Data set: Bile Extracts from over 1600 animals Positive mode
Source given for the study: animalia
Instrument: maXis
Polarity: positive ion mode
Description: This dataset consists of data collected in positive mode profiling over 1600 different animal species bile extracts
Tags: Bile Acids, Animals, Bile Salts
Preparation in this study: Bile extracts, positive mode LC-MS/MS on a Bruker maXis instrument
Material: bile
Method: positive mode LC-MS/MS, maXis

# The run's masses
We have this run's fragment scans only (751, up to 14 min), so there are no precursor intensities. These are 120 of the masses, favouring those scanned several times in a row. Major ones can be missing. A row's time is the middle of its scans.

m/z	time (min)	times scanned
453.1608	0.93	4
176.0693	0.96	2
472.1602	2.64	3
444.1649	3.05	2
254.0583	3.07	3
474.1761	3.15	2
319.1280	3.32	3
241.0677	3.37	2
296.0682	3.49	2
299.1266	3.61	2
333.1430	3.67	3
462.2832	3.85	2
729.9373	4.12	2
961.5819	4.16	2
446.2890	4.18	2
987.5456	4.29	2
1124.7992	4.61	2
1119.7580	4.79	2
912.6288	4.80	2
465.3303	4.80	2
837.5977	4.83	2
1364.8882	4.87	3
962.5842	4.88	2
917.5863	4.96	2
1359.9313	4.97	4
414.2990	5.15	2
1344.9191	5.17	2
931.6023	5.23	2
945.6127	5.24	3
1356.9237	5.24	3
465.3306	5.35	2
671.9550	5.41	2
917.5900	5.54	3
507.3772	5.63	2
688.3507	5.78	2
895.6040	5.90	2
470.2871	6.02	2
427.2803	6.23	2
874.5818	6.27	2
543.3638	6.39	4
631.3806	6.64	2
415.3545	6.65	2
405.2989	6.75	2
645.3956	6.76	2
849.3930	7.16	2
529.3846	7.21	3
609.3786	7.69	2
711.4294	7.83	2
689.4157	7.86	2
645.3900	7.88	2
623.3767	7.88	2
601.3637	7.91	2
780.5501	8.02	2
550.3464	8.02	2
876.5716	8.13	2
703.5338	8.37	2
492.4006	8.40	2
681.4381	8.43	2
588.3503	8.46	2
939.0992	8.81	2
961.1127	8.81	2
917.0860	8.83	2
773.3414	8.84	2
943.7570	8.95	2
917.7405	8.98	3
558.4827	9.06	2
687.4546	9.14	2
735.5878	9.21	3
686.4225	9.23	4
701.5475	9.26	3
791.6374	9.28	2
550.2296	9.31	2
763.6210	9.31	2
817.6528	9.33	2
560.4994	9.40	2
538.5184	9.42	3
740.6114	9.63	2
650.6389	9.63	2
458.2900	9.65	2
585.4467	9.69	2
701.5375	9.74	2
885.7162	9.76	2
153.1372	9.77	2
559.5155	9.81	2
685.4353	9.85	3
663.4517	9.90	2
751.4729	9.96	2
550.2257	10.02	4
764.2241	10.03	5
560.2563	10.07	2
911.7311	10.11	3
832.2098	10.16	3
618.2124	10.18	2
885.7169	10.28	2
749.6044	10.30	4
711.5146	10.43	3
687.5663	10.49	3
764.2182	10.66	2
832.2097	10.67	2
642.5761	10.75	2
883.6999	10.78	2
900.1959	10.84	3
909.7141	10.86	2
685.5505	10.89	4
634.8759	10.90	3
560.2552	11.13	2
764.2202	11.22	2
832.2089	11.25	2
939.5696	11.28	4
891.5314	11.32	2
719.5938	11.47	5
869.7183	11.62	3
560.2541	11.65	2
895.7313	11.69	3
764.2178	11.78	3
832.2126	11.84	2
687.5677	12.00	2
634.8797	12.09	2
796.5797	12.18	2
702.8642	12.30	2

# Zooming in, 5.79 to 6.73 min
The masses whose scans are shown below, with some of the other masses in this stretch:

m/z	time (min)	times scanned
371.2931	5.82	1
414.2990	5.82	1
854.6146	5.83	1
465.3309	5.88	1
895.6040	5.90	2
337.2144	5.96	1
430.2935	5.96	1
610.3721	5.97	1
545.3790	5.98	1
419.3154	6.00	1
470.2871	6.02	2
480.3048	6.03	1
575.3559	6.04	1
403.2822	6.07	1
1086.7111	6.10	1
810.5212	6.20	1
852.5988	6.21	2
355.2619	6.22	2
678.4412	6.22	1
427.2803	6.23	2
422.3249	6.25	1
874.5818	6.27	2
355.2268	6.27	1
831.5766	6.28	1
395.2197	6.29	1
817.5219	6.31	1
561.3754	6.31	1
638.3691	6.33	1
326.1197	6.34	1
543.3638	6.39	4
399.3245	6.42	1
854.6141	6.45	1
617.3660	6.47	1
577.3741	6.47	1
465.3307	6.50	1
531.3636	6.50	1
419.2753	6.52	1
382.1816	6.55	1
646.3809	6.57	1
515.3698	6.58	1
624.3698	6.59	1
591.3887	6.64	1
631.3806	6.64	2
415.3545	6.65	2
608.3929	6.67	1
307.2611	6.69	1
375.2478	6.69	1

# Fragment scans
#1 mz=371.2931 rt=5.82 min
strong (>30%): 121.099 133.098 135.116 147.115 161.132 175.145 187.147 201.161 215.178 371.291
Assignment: Likely Methyl Deoxycholate, COC(=O)CCC(C)C1CCC2C3CCC4CC(O)CCC4(C)C3CC(O)C12C or a close isomer (C25H42O4, [M+H-2H2O]+). Confidence 0.73. Class: Steroids and steroid derivatives.
Fragment ions: 371.291 C25H39O2+ precursor; 215.178 C16H23+ loss of C9H16O2; 201.161 C15H21+ loss of C10H18O2; 187.147 C14H19+ loss of C11H20O2; 161.132 C12H17+; 147.115 C11H15+; 135.116 C10H15+; 121.099 C9H13+
Chance of each structure: 11% Methyl Deoxycholate, COC(=O)CCC(C)C1CCC2C3CCC4CC(O)CCC4(C)C3CC(O)C12C as [M+H-2H2O]+; 6% COC(=O)CCC(C)C1CCC2C3CCC4CC(O)CCC4(C)C3C(O)CC12C as [M+H-2H2O]+; 6% COC(=O)CCC(C)C1CCC2C3C(O)CC4CC(O)CCC4(C)C3CCC12C as [M+H-2H2O]+; 4% COC1CCC2(C)C(CCC3C2CC(O)C2(C)C(C(C)CCC(=O)O)CCC32)C1 as [M+H-2H2O]+; 4% COC(=O)CCC(C)C1CCC2C3CCC4C=CCCC4(C)C3CC(O)C12C as [M+H-H2O]+; 69% none of these

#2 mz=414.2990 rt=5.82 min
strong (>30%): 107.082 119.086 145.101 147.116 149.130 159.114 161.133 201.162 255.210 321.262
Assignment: Composition C26H40NO3+; not identified further. Confidence 1.00. Class: Steroids and steroid derivatives.
Fragment ions: 255.210 C19H27+ loss of C7H13NO3; 201.162 C15H21+; 161.133 C12H17+; 147.116 C11H15+; 145.101 C11H13+; 119.086 C9H11+

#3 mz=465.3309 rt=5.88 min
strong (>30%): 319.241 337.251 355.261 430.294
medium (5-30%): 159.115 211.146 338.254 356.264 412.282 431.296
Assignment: [M+NH4]+ of C26H41NO5; a weak lead is 7-oxo-glycolithocholate, CC(CCC(=O)NCC(=O)O)C1CCC2C3C(=O)CC4CC(O)CCC4(C)C3CCC12C or something close to it. Confidence 0.52. Class: Steroids and steroid derivatives.
Fragment ions: 430.294 C26H40NO4+ loss of H2O + NH3; 412.282 C26H38NO3+ loss of 2 H2O + NH3; 355.261 C24H35O2+; 337.251 C24H33O+; 319.241 C24H31+; 211.146 C16H19+; 159.115 C12H15+
Chance of each structure for C26H41NO5 [M+NH4]+: 34% 7-oxo-glycolithocholate, CC(CCC(=O)NCC(=O)O)C1CCC2C3C(=O)CC4CC(O)CCC4(C)C3CCC12C; 66% none of these

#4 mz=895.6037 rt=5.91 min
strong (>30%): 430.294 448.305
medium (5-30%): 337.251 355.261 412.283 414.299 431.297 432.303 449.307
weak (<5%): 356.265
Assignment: Elutes with scan 3, and together they fit one molecule, C26H41NO5, as [M+NH4]+ there and [2M+H]+ here. The ion is then C52H83N2O10+.
Fragment ions: 448.305 C26H42NO5+; 430.294 C26H40NO4+; 414.299 C26H40NO3+; 412.283 C26H38NO3+; 355.261 C24H35O2+; 337.251 C24H33O+

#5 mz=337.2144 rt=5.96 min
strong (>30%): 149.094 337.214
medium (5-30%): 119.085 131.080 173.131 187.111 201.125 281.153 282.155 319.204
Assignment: Best ion formula, uncertain: C23H29O2+. Confidence 0.54.
Fragment ions: 337.214 C23H29O2+ precursor; 319.204 C23H27O+ loss of H2O; 281.153 C19H21O2+ loss of C4H8; 201.125 C14H17O+ loss of C9H12O; 187.111 C13H15O+ loss of C10H14O; 173.131 C13H17+ loss of C10H12O2; 149.094 C10H13O+ loss of C13H16O; 119.085 C9H11+
Chance of each structure for C23H28O2 [M+H]+: 23% 4,4,4',4',6,6'-hexamethyl-2,2'-spirobi[3H-chromene], Cc1ccc2c(c1)C(C)(C)CC1(CC(C)(C)c3cc(C)ccc3O1)O2; 11% 4,4,4',4',6',7-hexamethyl-2,2'-spirobi[3H-chromene], Cc1ccc2c(c1)OC1(CC2(C)C)CC(C)(C)c2cc(C)ccc2O1; 10% 4,4,4',4',7,7'-hexamethyl-2,2'-spirobi[3H-chromene], Cc1ccc2c(c1)OC1(CC2(C)C)CC(C)(C)c2ccc(C)cc2O1; 56% none of these

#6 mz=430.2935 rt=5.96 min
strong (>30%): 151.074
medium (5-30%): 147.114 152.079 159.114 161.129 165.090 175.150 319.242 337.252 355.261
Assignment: Composition C26H40NO4+; not identified further. Confidence 0.91.
Fragment ions: 355.261 C24H35O2+ loss of C2H5NO2; 337.252 C24H33O+ loss of C2H7NO3; 319.242 C24H31+; 165.090 C10H13O2+; 151.074 C9H11O2+

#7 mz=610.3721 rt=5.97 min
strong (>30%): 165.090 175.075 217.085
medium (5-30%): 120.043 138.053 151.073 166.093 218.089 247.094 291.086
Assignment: C29H57NO10P+; most likely C29H56NO10P as [M+H]+. No structure assigned. Confidence 0.86. Class: Glycerophospholipids. A better scan would help confirm this.
Fragment ions: 291.086 C15H15O6+; 217.085 C13H13O3+; 175.075 C11H11O2+; 165.090 C10H13O2+; 120.043 C7H6NO+

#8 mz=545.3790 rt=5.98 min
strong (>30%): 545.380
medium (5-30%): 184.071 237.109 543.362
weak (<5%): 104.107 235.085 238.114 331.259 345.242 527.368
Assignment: Formula candidates: C28H53N2O8+, score 0.73. The first would be C28H52N2O8 as [M+H]+. Under C28H53N2O8+: fragments: 527.368 C28H51N2O7+, 331.259 C17H35N2O4+. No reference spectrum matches.

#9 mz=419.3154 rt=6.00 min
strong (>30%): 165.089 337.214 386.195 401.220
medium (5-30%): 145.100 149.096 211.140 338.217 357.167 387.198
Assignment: Composition C26H43O4+; not identified further. A better scan would help confirm this. Much of the strong signal is not assigned to this ion.

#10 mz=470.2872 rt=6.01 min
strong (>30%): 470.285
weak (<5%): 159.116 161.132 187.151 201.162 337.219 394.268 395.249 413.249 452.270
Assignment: Low-mass fragments fit 161.132 C12H17+. No formula scored well. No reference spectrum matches.

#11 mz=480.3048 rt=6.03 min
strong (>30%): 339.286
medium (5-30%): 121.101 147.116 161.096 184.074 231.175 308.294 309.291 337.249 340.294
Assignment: Best ion formula, uncertain: C23H47NO7P+. Confidence 0.76. Class: Glycerophospholipids.
Fragment ions: 339.286 C21H39O3+ loss of C2H8NO4P; 337.249 C17H38O4P+ loss of C6H9NO3; 308.294 C20H38NO+ loss of C3H9O6P; 231.175 C16H23O+; 161.096 C11H13O+; 147.116 C11H15+; 121.101 C9H13+

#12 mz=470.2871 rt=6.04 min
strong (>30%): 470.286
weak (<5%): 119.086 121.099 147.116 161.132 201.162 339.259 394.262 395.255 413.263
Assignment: Losses from the precursor: C2H5NO2 to 395.255. Low-mass fragments fit 161.132 C12H17+, 147.116 C11H15+. No formula scored well. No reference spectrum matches.

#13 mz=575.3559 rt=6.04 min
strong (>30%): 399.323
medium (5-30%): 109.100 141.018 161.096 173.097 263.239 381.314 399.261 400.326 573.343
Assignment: Best ion formula, uncertain: C31H52NaO8+. This ion alone may not settle the call. Confidence 0.78.
Fragment ions: 173.097 C12H13O+; 161.096 C11H13O+; 141.018 C6H5O4+; 109.100 C8H13+

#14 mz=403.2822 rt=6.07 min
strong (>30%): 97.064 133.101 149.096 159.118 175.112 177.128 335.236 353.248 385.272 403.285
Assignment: [M+H]+ of C25H38O4; a weak lead is Methyl 3,6-dioxo-5beta-cholan-24-oate, COC(=O)CCC(C)C1CCC2C3CC(=O)C4CC(=O)CCC4(C)C3CCC12C or something close to it. Confidence 0.60. Class: Steroids and steroid derivatives.
Fragment ions: 403.285 C25H39O4+ precursor; 385.272 C25H37O3+ loss of H2O; 353.248 C24H33O2+; 335.236 C24H31O+; 177.128 C12H17O+; 175.112 C12H15O+; 149.096 C10H13O+; 133.101 C10H13+; 97.064 C6H9O+
Chance of each structure for C25H38O4 [M+H]+: 23% Methyl 3,6-dioxo-5beta-cholan-24-oate, COC(=O)CCC(C)C1CCC2C3CC(=O)C4CC(=O)CCC4(C)C3CCC12C; 7% COC(=O)CCC(C)C1CCC2C3C(O)CC4=CC(=O)CCC4(C)C3CCC12C (in silico); 6% COC(=O)CCC(C)C1CCC2C3C(=O)CC4C5OC5CCC4(C)C3CCC12C; 3% COC(=O)CCC(C)C1CCC2C3C4OC4C4CC(=O)CCC4(C)C3CCC12C; 61% none of these

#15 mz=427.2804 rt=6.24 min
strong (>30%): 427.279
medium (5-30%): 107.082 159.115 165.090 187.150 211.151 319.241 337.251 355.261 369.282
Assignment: Best ion formula, uncertain: C25H40NaO4+. Confidence 0.56. Class: Steroids and steroid derivatives.
Fragment ions: 427.279 C25H40NaO4+ precursor; 165.090 C10H13O2+; 159.115 C12H15+
Chance of each structure for C25H40O4 [M+Na]+: 37% COC(=O)CCC(C)C1CCC2C3CC(=O)C4CC(O)CCC4(C)C3CCC12C; 63% none of these

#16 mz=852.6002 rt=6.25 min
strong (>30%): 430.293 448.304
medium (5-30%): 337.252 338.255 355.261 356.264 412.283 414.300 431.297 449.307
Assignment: Best ion formula, uncertain: C48H87NO9P+. This ion alone may not settle the call. Confidence 0.56.
Fragment ions: 448.304 C26H42NO5+; 337.252 C24H33O+

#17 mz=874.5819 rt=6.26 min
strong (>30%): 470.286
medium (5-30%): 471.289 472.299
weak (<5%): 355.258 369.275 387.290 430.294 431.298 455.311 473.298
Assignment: Best ion formula, uncertain: C48H86NNaO9P+. This ion alone may not settle the call. Confidence 0.65.

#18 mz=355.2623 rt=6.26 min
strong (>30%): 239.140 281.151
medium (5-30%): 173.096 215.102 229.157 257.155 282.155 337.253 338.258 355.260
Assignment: Best ion formula, uncertain: C24H35O2+.

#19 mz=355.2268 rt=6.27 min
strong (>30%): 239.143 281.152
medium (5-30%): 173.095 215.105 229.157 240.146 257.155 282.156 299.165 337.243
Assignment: Composition C23H31O3+; not identified further. Confidence 1.00.
Fragment ions: 299.165 C19H23O3+ loss of C4H8; 281.152 C19H21O2+ loss of C4H10O; 239.143 C17H19O+ loss of C6H12O2; 229.157 C16H21O+ loss of C7H10O2; 215.105 C14H15O2+ loss of C9H16O; 173.095 C12H13O+ loss of C11H18O2

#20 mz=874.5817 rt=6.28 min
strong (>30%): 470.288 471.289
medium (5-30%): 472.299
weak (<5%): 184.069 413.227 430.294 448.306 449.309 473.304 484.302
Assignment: Best ion formula, uncertain: C48H86NNaO9P+. This ion alone may not settle the call. Confidence 0.56.

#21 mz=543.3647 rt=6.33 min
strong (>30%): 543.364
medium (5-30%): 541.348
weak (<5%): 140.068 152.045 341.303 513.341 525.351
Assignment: Best ion formula, uncertain: C31H52NaO6+.

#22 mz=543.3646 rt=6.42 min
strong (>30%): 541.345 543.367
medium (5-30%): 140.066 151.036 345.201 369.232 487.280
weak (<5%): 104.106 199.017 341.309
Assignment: Best ion formula, uncertain: C31H52NaO6+.

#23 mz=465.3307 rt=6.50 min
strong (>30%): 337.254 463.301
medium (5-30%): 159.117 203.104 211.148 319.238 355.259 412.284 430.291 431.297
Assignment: Losses from the precursor: H2O + NH3 to 430.291. Low-mass fragments fit 159.117 C12H15+. No formula scored well. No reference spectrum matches.

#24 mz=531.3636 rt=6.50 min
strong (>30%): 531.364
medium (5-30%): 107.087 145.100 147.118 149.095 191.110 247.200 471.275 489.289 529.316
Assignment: Best ion formula, uncertain: C29H53O8+. What was isolated is the M+2 isotope of that ion.

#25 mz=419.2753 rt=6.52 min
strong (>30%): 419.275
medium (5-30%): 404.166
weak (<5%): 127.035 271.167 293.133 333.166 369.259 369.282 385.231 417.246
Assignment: Best ion formula, uncertain: C25H39O5+. A better scan would help confirm this.

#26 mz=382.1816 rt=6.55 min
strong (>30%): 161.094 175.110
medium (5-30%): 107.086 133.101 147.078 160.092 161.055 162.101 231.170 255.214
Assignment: Low-mass fragments fit 133.101 C10H13+, 107.086 C8H11+. No formula scored well. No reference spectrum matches.

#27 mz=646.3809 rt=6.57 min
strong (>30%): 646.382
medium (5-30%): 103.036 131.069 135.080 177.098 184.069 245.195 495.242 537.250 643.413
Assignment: Best ion formula, uncertain: C31H60NNaO9P+. What was isolated is the M+2 isotope of that ion. Confidence 0.61.

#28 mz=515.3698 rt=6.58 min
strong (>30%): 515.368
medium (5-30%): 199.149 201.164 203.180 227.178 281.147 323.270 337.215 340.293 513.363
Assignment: No formula scored well. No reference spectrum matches.

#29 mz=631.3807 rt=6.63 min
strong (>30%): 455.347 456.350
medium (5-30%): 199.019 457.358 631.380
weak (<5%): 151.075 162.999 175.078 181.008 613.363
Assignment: C34H56NaO9+; most likely C34H56O9 as [M+Na]+. No structure assigned. Confidence 0.85.
Fragment ions: 631.380 C34H56NaO9+ precursor; 455.347 C28H48NaO3+ loss of C6H8O6; 199.019 C6H8NaO6+

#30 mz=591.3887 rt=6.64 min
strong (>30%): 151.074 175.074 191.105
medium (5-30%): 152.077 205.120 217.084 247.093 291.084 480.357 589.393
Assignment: Composition C34H55O8+; not identified further. Confidence 0.95. Class: Prenol lipids.
Fragment ions: 291.084 C15H15O6+; 247.093 C14H15O4+; 217.084 C13H13O3+; 205.120 C13H17O2+; 191.105 C12H15O2+; 175.074 C11H11O2+; 151.074 C9H11O2+

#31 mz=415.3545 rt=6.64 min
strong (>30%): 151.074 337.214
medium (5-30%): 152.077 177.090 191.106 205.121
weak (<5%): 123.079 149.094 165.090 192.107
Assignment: Best ion formula, uncertain: C28H47O2+. Confidence 0.87. Class: Prenol lipids.
Fragment ions: 205.121 C13H17O2+; 191.106 C12H15O2+; 177.090 C11H13O2+; 165.090 C10H13O2+; 151.074 C9H11O2+
Chance of each structure for C28H46O2 [M+H]+: 28% CC(C)=CCCC(C)CCCC(C)CCCC1(C)CCc2cc(O)c(C)c(C)c2O1; 13% CC(C)=CCCC(C)CCCC(C)CCCC1(C)CCc2c(C)c(O)cc(C)c2O1; 59% none of these

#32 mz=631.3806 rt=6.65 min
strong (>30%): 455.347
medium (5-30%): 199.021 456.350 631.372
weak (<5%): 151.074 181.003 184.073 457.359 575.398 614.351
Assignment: C34H56NaO9+; most likely C34H56O9 as [M+Na]+. No structure assigned. Confidence 0.83.
Fragment ions: 631.372 C34H56NaO9+ precursor; 457.359 C28H50NaO3+ loss of C6H6O6; 455.347 C28H48NaO3+ loss of C6H8O6; 199.021 C6H8NaO6+

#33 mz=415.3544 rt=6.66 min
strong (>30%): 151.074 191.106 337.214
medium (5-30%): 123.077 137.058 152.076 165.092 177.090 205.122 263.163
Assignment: Best ion formula, uncertain: C28H47O2+. Confidence 0.86. Class: Prenol lipids. A better scan would help confirm this.
Fragment ions: 205.122 C13H17O2+; 191.106 C12H15O2+; 177.090 C11H13O2+; 165.092 C10H13O2+; 151.074 C9H11O2+; 137.058 C8H9O2+
Chance of each structure for C28H46O2 [M+H]+: 23% CC(C)=CCCC(C)CCCC(C)CCCC1(C)CCc2cc(O)c(C)c(C)c2O1; 11% CC(C)=CCCC(C)CCCC(C)CCCC1(C)CCc2c(C)c(O)cc(C)c2O1; 66% none of these

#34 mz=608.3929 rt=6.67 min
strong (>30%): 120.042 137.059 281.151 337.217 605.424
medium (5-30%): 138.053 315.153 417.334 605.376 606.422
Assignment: C30H59NO9P+; most likely C30H58NO9P as [M+H]+. No structure assigned. Confidence 0.71. Class: Glycerophospholipids. A better scan would help confirm this.
Fragment ions: 417.334 C27H45O3+; 315.153 C12H28O7P+; 138.053 C7H8NO2+; 137.059 C8H9O2+; 120.042 C7H6NO+

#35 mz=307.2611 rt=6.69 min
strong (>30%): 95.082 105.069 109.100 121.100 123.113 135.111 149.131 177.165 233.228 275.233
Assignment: Composition C20H35O2+; not identified further.

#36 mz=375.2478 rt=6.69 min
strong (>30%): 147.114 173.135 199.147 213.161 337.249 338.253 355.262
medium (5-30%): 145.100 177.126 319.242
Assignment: No formula scored well. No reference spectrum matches.

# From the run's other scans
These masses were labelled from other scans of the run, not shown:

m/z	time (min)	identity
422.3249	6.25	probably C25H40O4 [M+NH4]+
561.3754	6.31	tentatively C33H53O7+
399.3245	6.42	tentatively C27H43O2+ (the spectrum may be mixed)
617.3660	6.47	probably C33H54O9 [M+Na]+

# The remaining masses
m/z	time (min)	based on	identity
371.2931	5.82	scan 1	likely Methyl Deoxycholate or an isomer, C25H42O4 [M+H-2H2O]+
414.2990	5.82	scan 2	C26H40NO3+
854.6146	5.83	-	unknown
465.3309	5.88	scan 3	tentatively 7-oxo-glycolithocholate or an isomer, C26H41NO5 [M+NH4]+
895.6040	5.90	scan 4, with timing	probably [2M+H]+ of the molecule that gives 465.3309 (tentatively 7-oxo-glycolithocholate or an isomer)
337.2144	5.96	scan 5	tentatively C23H29O2+
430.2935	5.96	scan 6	C26H40NO4+
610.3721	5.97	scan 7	probably C29H56NO10P [M+H]+
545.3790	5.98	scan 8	unknown
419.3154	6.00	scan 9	probably C26H43O4+ (the spectrum may be mixed)
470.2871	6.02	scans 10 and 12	unknown
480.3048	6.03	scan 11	tentatively C23H47NO7P+
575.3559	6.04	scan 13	tentatively C31H52NaO8+
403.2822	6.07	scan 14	tentatively Methyl 3,6-dioxo-5beta-cholan-24-oate or an isomer, C25H38O4 [M+H]+
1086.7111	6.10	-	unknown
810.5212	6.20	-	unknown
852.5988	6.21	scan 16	tentatively C48H87NO9P+
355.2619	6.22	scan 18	tentatively C24H35O2+
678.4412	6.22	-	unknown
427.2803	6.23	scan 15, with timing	probably [M+Na]+ of the molecule that gives 422.3249 (C25H40O4)
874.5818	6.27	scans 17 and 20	tentatively C48H86NNaO9P+
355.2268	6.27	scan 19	C23H31O3+
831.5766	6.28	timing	probably [2M+Na]+ of the molecule that gives 422.3249 (C25H40O4)
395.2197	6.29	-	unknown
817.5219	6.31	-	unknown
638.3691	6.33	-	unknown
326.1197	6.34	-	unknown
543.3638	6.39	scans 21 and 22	tentatively C31H52NaO6+
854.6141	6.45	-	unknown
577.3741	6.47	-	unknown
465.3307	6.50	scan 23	unknown
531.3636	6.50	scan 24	perhaps an isotope peak of C29H53O8+
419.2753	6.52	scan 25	tentatively C25H39O5+
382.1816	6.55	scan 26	unknown
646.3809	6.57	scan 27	perhaps an isotope peak of C31H60NNaO9P+
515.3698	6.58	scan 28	unknown
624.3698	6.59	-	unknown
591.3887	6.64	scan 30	C34H55O8+
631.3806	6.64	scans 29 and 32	probably C34H56O9 [M+Na]+
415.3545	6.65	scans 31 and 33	tentatively C28H47O2+
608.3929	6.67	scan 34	probably C30H58NO9P [M+H]+
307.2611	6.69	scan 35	probably C20H35O2+
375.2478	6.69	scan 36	unknown

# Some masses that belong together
- At 5.88 min, 2 masses probably come from one molecule, tentatively 7-oxo-glycolithocholate or an isomer (C26H41NO5): 465.3309 [M+NH4]+ and 895.6040 [2M+H]+.
- At 6.25 min, 3 masses probably come from one molecule, C25H40O4: 422.3249 [M+NH4]+, 427.2803 [M+Na]+ and 831.5766 [2M+Na]+.